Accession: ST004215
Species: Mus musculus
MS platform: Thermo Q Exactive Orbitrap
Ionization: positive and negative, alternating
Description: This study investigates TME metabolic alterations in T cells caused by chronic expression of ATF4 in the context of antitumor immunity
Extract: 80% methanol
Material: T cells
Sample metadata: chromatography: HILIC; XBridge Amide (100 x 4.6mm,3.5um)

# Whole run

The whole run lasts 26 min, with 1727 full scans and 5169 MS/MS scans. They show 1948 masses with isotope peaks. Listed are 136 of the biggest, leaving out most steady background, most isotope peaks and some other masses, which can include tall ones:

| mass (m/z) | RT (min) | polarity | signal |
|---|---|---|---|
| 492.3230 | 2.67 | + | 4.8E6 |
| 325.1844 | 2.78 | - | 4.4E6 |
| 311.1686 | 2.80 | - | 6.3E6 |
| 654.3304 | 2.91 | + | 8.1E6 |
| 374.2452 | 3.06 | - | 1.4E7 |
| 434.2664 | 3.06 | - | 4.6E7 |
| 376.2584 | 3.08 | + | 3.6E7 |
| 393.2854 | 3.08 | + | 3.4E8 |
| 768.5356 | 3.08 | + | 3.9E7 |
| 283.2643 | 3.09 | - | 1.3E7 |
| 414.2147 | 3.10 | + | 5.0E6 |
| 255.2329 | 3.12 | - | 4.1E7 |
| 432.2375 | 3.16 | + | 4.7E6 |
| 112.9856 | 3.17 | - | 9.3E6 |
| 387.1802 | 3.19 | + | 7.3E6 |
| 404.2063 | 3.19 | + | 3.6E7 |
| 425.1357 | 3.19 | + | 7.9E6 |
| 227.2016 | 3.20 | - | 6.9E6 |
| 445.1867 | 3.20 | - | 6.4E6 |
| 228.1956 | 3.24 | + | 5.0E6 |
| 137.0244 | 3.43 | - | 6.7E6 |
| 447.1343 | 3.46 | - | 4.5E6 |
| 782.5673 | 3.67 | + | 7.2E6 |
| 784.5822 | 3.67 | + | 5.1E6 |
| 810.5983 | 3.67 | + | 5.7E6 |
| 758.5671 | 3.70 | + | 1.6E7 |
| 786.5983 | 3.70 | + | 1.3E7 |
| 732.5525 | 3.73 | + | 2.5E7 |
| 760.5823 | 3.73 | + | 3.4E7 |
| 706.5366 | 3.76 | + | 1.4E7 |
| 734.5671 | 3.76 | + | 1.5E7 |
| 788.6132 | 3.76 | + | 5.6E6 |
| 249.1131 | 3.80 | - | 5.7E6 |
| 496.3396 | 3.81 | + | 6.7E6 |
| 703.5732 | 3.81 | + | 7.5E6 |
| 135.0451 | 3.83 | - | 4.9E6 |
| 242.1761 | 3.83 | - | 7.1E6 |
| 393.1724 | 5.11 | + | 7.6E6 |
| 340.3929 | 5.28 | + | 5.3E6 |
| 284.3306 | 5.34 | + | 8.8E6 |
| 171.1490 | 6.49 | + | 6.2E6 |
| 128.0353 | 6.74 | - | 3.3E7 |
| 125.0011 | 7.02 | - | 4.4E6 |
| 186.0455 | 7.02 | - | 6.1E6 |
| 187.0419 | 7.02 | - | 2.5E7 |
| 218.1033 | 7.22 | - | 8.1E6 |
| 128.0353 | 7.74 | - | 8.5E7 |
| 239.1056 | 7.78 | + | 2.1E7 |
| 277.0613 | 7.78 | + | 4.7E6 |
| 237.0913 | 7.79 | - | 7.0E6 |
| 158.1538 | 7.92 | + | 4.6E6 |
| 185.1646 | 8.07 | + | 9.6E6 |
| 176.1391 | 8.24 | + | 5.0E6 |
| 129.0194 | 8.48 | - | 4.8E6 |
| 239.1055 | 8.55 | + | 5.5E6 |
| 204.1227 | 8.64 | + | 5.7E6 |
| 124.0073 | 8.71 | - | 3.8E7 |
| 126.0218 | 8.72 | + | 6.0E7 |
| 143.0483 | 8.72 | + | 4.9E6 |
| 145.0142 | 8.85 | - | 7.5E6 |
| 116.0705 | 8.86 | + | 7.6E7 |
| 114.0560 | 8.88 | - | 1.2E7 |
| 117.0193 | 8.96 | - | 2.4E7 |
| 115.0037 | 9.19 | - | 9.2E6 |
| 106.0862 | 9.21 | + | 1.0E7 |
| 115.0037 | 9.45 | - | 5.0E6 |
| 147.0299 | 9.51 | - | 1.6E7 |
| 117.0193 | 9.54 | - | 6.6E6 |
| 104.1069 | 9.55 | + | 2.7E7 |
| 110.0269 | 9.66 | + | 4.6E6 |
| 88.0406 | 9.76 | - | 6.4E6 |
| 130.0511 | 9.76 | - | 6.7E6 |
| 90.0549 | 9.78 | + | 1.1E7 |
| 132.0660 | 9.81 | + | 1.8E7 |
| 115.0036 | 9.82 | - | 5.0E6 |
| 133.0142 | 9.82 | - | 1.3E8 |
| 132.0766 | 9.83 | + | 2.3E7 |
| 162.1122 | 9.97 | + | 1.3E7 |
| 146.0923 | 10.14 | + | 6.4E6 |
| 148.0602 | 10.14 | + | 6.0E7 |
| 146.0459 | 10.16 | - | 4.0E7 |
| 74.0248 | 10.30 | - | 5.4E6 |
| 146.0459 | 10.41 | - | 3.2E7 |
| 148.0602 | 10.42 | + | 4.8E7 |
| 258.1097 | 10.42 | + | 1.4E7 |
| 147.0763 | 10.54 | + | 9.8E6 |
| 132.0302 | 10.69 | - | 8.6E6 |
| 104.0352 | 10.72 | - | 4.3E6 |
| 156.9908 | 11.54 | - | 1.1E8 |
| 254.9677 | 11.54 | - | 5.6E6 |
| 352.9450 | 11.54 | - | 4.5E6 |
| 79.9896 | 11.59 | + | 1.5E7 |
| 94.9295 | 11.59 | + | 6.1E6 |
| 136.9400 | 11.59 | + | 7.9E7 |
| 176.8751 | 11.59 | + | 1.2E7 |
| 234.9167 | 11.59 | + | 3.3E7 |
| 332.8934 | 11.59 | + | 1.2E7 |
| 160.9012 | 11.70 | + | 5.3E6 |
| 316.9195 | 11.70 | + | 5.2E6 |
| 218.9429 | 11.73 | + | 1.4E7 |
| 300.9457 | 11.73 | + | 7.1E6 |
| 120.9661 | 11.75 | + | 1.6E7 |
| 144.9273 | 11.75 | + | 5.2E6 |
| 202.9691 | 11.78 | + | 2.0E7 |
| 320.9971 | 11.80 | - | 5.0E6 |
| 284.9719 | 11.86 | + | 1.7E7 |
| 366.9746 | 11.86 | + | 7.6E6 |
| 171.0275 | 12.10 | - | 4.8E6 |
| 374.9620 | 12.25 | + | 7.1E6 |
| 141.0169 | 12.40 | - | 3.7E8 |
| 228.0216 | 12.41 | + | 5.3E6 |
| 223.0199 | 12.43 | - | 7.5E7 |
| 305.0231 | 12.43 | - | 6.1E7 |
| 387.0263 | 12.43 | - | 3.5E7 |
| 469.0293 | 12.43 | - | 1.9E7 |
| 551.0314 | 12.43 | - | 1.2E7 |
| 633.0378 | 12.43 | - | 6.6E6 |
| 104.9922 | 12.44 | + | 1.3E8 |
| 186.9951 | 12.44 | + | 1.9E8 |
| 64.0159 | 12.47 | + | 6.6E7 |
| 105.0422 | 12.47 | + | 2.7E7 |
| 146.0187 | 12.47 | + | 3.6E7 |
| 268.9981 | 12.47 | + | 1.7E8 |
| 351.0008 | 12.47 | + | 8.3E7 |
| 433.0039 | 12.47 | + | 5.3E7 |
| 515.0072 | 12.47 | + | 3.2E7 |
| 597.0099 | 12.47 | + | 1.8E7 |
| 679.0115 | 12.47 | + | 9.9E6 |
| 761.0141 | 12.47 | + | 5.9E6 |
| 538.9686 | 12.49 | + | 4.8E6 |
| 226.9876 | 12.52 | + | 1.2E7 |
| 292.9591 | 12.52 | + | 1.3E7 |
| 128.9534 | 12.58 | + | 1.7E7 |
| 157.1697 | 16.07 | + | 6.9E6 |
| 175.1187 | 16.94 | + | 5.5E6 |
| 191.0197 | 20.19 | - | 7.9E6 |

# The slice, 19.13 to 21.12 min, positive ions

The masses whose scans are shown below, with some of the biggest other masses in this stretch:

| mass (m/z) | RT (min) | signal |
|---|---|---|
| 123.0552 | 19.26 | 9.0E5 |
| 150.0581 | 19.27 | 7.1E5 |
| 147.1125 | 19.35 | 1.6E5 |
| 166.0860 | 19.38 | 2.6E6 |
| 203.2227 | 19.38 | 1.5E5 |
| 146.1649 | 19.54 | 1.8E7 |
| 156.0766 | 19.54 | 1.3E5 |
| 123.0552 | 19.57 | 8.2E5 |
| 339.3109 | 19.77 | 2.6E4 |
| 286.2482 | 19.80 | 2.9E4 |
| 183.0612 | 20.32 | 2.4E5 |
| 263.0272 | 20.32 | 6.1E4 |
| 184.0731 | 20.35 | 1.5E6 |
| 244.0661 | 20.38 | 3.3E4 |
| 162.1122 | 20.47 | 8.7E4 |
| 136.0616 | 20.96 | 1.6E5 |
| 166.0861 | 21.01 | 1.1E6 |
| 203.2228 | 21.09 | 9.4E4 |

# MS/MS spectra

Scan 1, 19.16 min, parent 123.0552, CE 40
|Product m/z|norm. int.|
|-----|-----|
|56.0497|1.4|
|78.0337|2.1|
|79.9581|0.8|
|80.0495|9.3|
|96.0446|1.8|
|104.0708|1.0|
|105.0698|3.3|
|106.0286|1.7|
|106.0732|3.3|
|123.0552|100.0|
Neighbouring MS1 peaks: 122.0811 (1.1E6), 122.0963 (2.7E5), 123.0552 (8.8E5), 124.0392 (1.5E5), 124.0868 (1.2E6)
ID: C6H6N2O, seen as [M+H]+; assigned to Nicotinamide, NC(=O)c1cccnc1. Confidence 0.93. Likely class: Pyridines and derivatives.
Ranked candidates for C6H6N2O [M+H]+: Nicotinamide, NC(=O)c1cccnc1 (0.93) | other (0.07)
Peak assignments: m/z 56.0497 C3H6N+ (C3HNO lost) | m/z 78.0337 C5H4N+ (CH3NO lost) | m/z 80.0495 C5H6N+ (HNCO lost) | m/z 96.0446 C5H6NO+ (HCN lost) | m/z 106.0286 C6H4NO+ (NH3 lost) | m/z 123.0552 precursor

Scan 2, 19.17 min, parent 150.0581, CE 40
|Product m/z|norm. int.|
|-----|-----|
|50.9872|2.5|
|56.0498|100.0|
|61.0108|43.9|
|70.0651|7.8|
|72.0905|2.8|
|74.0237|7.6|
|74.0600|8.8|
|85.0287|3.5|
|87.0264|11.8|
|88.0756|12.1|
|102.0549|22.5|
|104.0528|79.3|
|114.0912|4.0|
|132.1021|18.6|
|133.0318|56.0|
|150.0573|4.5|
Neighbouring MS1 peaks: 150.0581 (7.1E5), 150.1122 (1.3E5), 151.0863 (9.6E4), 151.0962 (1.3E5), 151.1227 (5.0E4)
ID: Level 2: Methionine | C5H11NO2S | [M+H]+ | CSCCC(N)C(=O)O. (Organic acids and derivatives / Carboxylic acids and derivatives).
Peak assignments: m/z 56.0498 C3H6N+ (C2H6O2S lost) | m/z 61.0108 C2H5S+ (C3H7NO2 lost) | m/z 74.0237 C2H4NO2+ (C3H8S lost) | m/z 74.0600 C3H8NO+ (C2H4OS lost) | m/z 85.0287 C4H5O2+ | m/z 87.0264 C4H7S+ (CH5NO2 lost) | m/z 102.0549 C4H8NO2+ (CH4S lost) | m/z 104.0528 C4H10NS+ (CH2O2 lost) | m/z 133.0318 C5H9O2S+ (NH3 lost) | m/z 150.0573 precursor

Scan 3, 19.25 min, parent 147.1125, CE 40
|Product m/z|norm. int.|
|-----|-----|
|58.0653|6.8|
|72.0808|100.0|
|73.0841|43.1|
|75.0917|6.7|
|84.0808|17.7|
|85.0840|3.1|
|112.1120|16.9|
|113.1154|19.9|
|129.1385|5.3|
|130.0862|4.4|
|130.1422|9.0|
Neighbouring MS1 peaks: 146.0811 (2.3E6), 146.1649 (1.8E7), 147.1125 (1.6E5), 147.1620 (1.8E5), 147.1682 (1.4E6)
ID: Ion formula C6H15N2O2+; adduct and structure open. Confidence 1.00.
Peak assignments: m/z 58.0653 C3H8N+ (C3H7NO2 lost) | m/z 72.0808 C4H10N+ (C2H5NO2 lost) | m/z 75.0917 C3H11N2+ (C3H4O2 lost) | m/z 84.0808 C5H10N+ (CH5NO2 lost) | m/z 130.0862 C6H12NO2+ (NH3 lost)

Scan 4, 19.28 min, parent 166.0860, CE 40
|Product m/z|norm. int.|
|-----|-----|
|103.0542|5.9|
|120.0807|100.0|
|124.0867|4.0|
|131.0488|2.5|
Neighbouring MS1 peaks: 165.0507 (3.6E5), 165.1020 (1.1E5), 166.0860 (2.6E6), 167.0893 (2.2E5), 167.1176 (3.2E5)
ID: C9H11NO2, seen as [M+H]+; assigned to Phenylalanine, NC(Cc1ccccc1)C(=O)O. Confidence 0.95. Likely class: Carboxylic acids and derivatives.
Ranked candidates for C9H11NO2 [M+H]+: Phenylalanine, NC(Cc1ccccc1)C(=O)O (0.95) | other (0.05)
Peak assignments: m/z 103.0542 C8H7+ (CH5NO2 lost) | m/z 120.0807 C8H10N+ phenylalanine immonium

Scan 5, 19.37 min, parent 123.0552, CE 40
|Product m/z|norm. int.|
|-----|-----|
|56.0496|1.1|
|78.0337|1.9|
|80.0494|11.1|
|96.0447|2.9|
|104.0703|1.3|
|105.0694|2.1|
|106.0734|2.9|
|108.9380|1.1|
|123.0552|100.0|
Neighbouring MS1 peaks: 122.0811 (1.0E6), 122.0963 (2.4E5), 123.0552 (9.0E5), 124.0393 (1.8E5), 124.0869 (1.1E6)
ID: C6H6N2O, seen as [M+H]+; assigned to Nicotinamide, NC(=O)c1cccnc1. Confidence 0.93. Likely class: Pyridines and derivatives.
Ranked candidates for C6H6N2O [M+H]+: Nicotinamide, NC(=O)c1cccnc1 (0.93) | other (0.07)
Peak assignments: m/z 56.0496 C3H6N+ (C3HNO lost) | m/z 78.0337 C5H4N+ (CH3NO lost) | m/z 80.0494 C5H6N+ (HNCO lost) | m/z 96.0447 C5H6NO+ (HCN lost) | m/z 123.0552 precursor

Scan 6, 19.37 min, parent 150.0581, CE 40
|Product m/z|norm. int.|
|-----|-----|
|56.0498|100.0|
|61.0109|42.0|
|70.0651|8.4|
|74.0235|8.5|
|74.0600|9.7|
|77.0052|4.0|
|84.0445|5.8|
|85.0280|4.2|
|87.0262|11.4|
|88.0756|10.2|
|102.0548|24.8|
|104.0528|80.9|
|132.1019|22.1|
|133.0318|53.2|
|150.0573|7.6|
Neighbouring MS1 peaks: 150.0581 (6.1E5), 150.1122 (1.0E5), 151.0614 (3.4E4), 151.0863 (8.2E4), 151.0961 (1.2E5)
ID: Methionine, C5H11NO2S, [M+H]+, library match (level 2). SMILES CSCCC(N)C(=O)O. (Carboxylic acids and derivatives).
Peak assignments: m/z 56.0498 C3H6N+ (C2H6O2S lost) | m/z 61.0109 C2H5S+ (C3H7NO2 lost) | m/z 74.0235 C2H4NO2+ (C3H8S lost) | m/z 74.0600 C3H8NO+ (C2H4OS lost) | m/z 84.0445 C4H6NO+ | m/z 85.0280 C4H5O2+ | m/z 87.0262 C4H7S+ (CH5NO2 lost) | m/z 102.0548 C4H8NO2+ (CH4S lost) | m/z 104.0528 C4H10NS+ (CH2O2 lost) | m/z 133.0318 C5H9O2S+ (NH3 lost) | m/z 150.0573 precursor

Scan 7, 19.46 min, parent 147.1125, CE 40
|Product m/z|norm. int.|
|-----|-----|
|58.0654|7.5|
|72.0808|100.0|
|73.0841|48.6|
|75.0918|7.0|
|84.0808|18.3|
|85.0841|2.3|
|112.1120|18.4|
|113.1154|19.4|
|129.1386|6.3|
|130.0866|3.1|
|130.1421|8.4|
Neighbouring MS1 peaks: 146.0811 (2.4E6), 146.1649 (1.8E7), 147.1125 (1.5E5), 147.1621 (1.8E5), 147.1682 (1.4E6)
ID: Ion formula C6H15N2O2+; adduct and structure open. Confidence 1.00.
Peak assignments: m/z 58.0654 C3H8N+ (C3H7NO2 lost) | m/z 72.0808 C4H10N+ (C2H5NO2 lost) | m/z 75.0918 C3H11N2+ (C3H4O2 lost) | m/z 84.0808 C5H10N+ (CH5NO2 lost)

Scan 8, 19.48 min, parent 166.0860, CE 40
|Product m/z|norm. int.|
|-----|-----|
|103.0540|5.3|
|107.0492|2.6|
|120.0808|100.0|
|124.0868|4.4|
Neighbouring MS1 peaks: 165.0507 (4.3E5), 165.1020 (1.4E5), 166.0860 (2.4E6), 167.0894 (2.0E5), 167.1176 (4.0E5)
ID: Level 2: Phenylalanine | C9H11NO2 | [M+H]+ | NC(Cc1ccccc1)C(=O)O. Belongs to Organic acids and derivatives > Carboxylic acids and derivatives.
Peak assignments: m/z 103.0540 C8H7+ (CH5NO2 lost) | m/z 107.0492 C7H7O+ (C2H5NO lost) | m/z 120.0808 C8H10N+ (CH2O2 lost)

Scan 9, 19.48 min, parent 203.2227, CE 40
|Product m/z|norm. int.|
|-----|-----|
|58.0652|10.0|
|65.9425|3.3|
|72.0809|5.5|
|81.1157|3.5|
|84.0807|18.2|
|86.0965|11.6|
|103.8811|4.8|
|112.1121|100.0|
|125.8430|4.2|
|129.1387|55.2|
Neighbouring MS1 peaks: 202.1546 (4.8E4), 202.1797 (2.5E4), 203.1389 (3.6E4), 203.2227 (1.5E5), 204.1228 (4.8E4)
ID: [M+H]+ of Spermine (C10H26N4); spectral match. NCCCNCCCCNCCCN.
Peak assignments: m/z 58.0652 C3H8N+ (C7H19N3 lost) | m/z 72.0809 C4H10N+ (C6H17N3 lost) | m/z 84.0807 C5H10N+ | m/z 129.1387 C7H17N2+ (C3H10N2 lost)

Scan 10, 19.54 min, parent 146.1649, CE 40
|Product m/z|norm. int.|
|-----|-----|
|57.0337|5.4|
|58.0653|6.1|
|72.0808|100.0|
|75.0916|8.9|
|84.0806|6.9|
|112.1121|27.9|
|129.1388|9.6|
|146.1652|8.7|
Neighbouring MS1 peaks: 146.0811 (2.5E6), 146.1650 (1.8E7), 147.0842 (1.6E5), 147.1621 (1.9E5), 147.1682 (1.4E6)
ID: C7H19N3, seen as [M+H]+. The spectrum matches spermidine, NCCCCNCCCN (MSI level 2). (Organonitrogen compounds).
Peak assignments: m/z 58.0653 C3H8N+ (C4H12N2 lost) | m/z 72.0808 C4H10N+ (C3H10N2 lost) | m/z 75.0916 C3H11N2+ (C4H9N lost) | m/z 129.1388 C7H17N2+ (NH3 lost) | m/z 146.1652 precursor

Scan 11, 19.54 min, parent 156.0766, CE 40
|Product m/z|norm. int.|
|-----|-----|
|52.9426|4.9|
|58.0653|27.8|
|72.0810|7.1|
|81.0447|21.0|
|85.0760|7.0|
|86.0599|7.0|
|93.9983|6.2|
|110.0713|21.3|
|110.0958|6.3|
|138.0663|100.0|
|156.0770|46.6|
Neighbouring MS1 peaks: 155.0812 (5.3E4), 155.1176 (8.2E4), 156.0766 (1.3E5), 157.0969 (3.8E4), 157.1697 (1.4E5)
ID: Likely formula C6H9N3O2 ([M+H]+, ion C6H10N3O2+). Confidence 0.90.
Peak assignments: m/z 58.0653 C3H8N+ (C3H2N2O2 lost) | m/z 72.0810 C4H10N+ (C2N2O2 lost) | m/z 81.0447 C4H5N2+ (C2H5NO2 lost) | m/z 85.0760 C4H9N2+ (C2HNO2 lost) | m/z 86.0599 C4H8NO+ (C2H2N2O lost) | m/z 110.0713 C5H8N3+ (CH2O2 lost) | m/z 138.0663 C6H8N3O+ (H2O lost) | m/z 156.0770 precursor

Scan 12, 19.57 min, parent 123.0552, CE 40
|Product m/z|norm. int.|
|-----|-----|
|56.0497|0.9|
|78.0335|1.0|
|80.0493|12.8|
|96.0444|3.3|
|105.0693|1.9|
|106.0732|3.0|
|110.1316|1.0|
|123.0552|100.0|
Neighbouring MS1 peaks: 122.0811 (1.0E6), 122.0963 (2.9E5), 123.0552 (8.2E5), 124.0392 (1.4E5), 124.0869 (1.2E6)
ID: C6H6N2O, seen as [M+H]+; assigned to Nicotinamide, NC(=O)c1cccnc1. Confidence 0.93. Likely class: Pyridines and derivatives.
Ranked candidates for C6H6N2O [M+H]+: Nicotinamide, NC(=O)c1cccnc1 (0.93) | other (0.07)
Peak assignments: m/z 56.0497 C3H6N+ (C3HNO lost) | m/z 78.0335 C5H4N+ (CH3NO lost) | m/z 80.0493 C5H6N+ (HNCO lost) | m/z 96.0444 C5H6NO+ (HCN lost) | m/z 123.0552 precursor

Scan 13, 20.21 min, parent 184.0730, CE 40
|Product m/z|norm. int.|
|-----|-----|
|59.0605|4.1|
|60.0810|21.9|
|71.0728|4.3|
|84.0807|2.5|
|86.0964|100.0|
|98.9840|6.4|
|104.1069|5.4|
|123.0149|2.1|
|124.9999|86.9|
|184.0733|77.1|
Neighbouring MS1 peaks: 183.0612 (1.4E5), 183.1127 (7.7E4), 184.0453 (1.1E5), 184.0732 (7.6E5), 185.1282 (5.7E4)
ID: Ion formula C5H15NO4P+; adduct and structure open. Confidence 1.00.
Peak assignments: m/z 60.0810 C3H10N+ (C2H5O4P lost) | m/z 86.0964 C5H12N+ (H3PO4 lost) | m/z 98.9840 H4O4P+ (C5H11N lost) | m/z 104.1069 C5H14NO+ (HPO3 lost) | m/z 124.9999 C2H6O4P+ (C3H9N lost) | m/z 184.0733 precursor

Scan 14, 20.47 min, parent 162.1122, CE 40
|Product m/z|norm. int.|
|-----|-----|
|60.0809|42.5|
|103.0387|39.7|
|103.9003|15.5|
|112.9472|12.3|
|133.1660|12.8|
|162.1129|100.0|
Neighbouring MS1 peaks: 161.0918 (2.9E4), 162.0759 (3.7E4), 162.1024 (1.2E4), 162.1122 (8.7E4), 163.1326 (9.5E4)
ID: Ion formula C7H16NO3+; adduct and structure open. Confidence 1.00.
Peak assignments: m/z 60.0809 C3H10N+ (C4H6O3 lost) | m/z 103.0387 C4H7O3+ (C3H9N lost) | m/z 162.1129 precursor

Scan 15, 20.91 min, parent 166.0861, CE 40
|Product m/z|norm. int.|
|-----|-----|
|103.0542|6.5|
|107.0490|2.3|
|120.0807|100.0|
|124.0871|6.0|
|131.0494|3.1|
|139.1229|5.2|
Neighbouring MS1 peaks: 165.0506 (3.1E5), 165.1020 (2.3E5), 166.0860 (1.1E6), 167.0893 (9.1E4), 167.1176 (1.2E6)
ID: Ion formula C9H12NO2+; adduct and structure open. Confidence 1.00. Likely class: Carboxylic acids and derivatives.
Peak assignments: m/z 103.0542 C8H7+ (CH5NO2 lost) | m/z 120.0807 C8H10N+ (CH2O2 lost)

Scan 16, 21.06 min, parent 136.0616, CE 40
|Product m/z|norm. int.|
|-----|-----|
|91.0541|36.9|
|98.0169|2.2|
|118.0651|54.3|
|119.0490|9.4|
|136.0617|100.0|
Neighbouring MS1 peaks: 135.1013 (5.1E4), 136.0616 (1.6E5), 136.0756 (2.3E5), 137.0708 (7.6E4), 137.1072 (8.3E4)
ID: Best ion formula, uncertain: C5H6N5+. The spectrum may be mixed.

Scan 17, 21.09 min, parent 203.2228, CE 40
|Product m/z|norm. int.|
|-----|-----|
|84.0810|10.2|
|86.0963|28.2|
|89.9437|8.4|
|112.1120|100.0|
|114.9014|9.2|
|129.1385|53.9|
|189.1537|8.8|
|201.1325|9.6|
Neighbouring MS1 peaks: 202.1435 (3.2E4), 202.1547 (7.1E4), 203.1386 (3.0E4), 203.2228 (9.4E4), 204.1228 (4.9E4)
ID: Best ion formula, uncertain: C10H27N4+. The call may need more than this one scan. Some main peaks are unassigned, so the spectrum may be mixed.

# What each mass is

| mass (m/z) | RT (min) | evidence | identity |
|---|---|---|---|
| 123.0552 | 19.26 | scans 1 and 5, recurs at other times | Nicotinamide, C6H6N2O [M+H]+ (perhaps background, or a peak's tail) |
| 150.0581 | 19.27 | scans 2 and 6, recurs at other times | putatively Methionine, C5H11NO2S [M+H]+ (perhaps background, or a peak's tail) |
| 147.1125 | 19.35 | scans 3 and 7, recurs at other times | C6H15N2O2+ (perhaps background, or a peak's tail) |
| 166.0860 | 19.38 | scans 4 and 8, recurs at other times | Phenylalanine, C9H11NO2 [M+H]+ (perhaps background, or a peak's tail) |
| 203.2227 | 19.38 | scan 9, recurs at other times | putatively Spermine, C10H26N4 [M+H]+ (perhaps background, or a peak's tail) |
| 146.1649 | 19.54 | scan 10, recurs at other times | putatively spermidine, C7H19N3 [M+H]+ (perhaps background, or a peak's tail) |
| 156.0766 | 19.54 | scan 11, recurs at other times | probably C6H9N3O2 [M+H]+ (perhaps background, or a peak's tail) |
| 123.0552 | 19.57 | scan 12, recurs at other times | Nicotinamide, C6H6N2O [M+H]+ (perhaps background, or a peak's tail) |
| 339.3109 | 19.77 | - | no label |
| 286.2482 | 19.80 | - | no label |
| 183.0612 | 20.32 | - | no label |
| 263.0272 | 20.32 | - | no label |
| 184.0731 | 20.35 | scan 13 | C5H15NO4P+ |
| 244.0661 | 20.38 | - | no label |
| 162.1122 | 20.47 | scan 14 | C7H16NO3+ |
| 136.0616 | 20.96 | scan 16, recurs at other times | tentatively C5H6N5+ (the spectrum may be mixed) (perhaps background, or a peak's tail) |
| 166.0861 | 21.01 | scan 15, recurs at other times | C9H12NO2+ (perhaps background, or a peak's tail) |
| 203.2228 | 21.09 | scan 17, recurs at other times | tentatively C10H27N4+ (the spectrum may be mixed) (perhaps background, or a peak's tail) |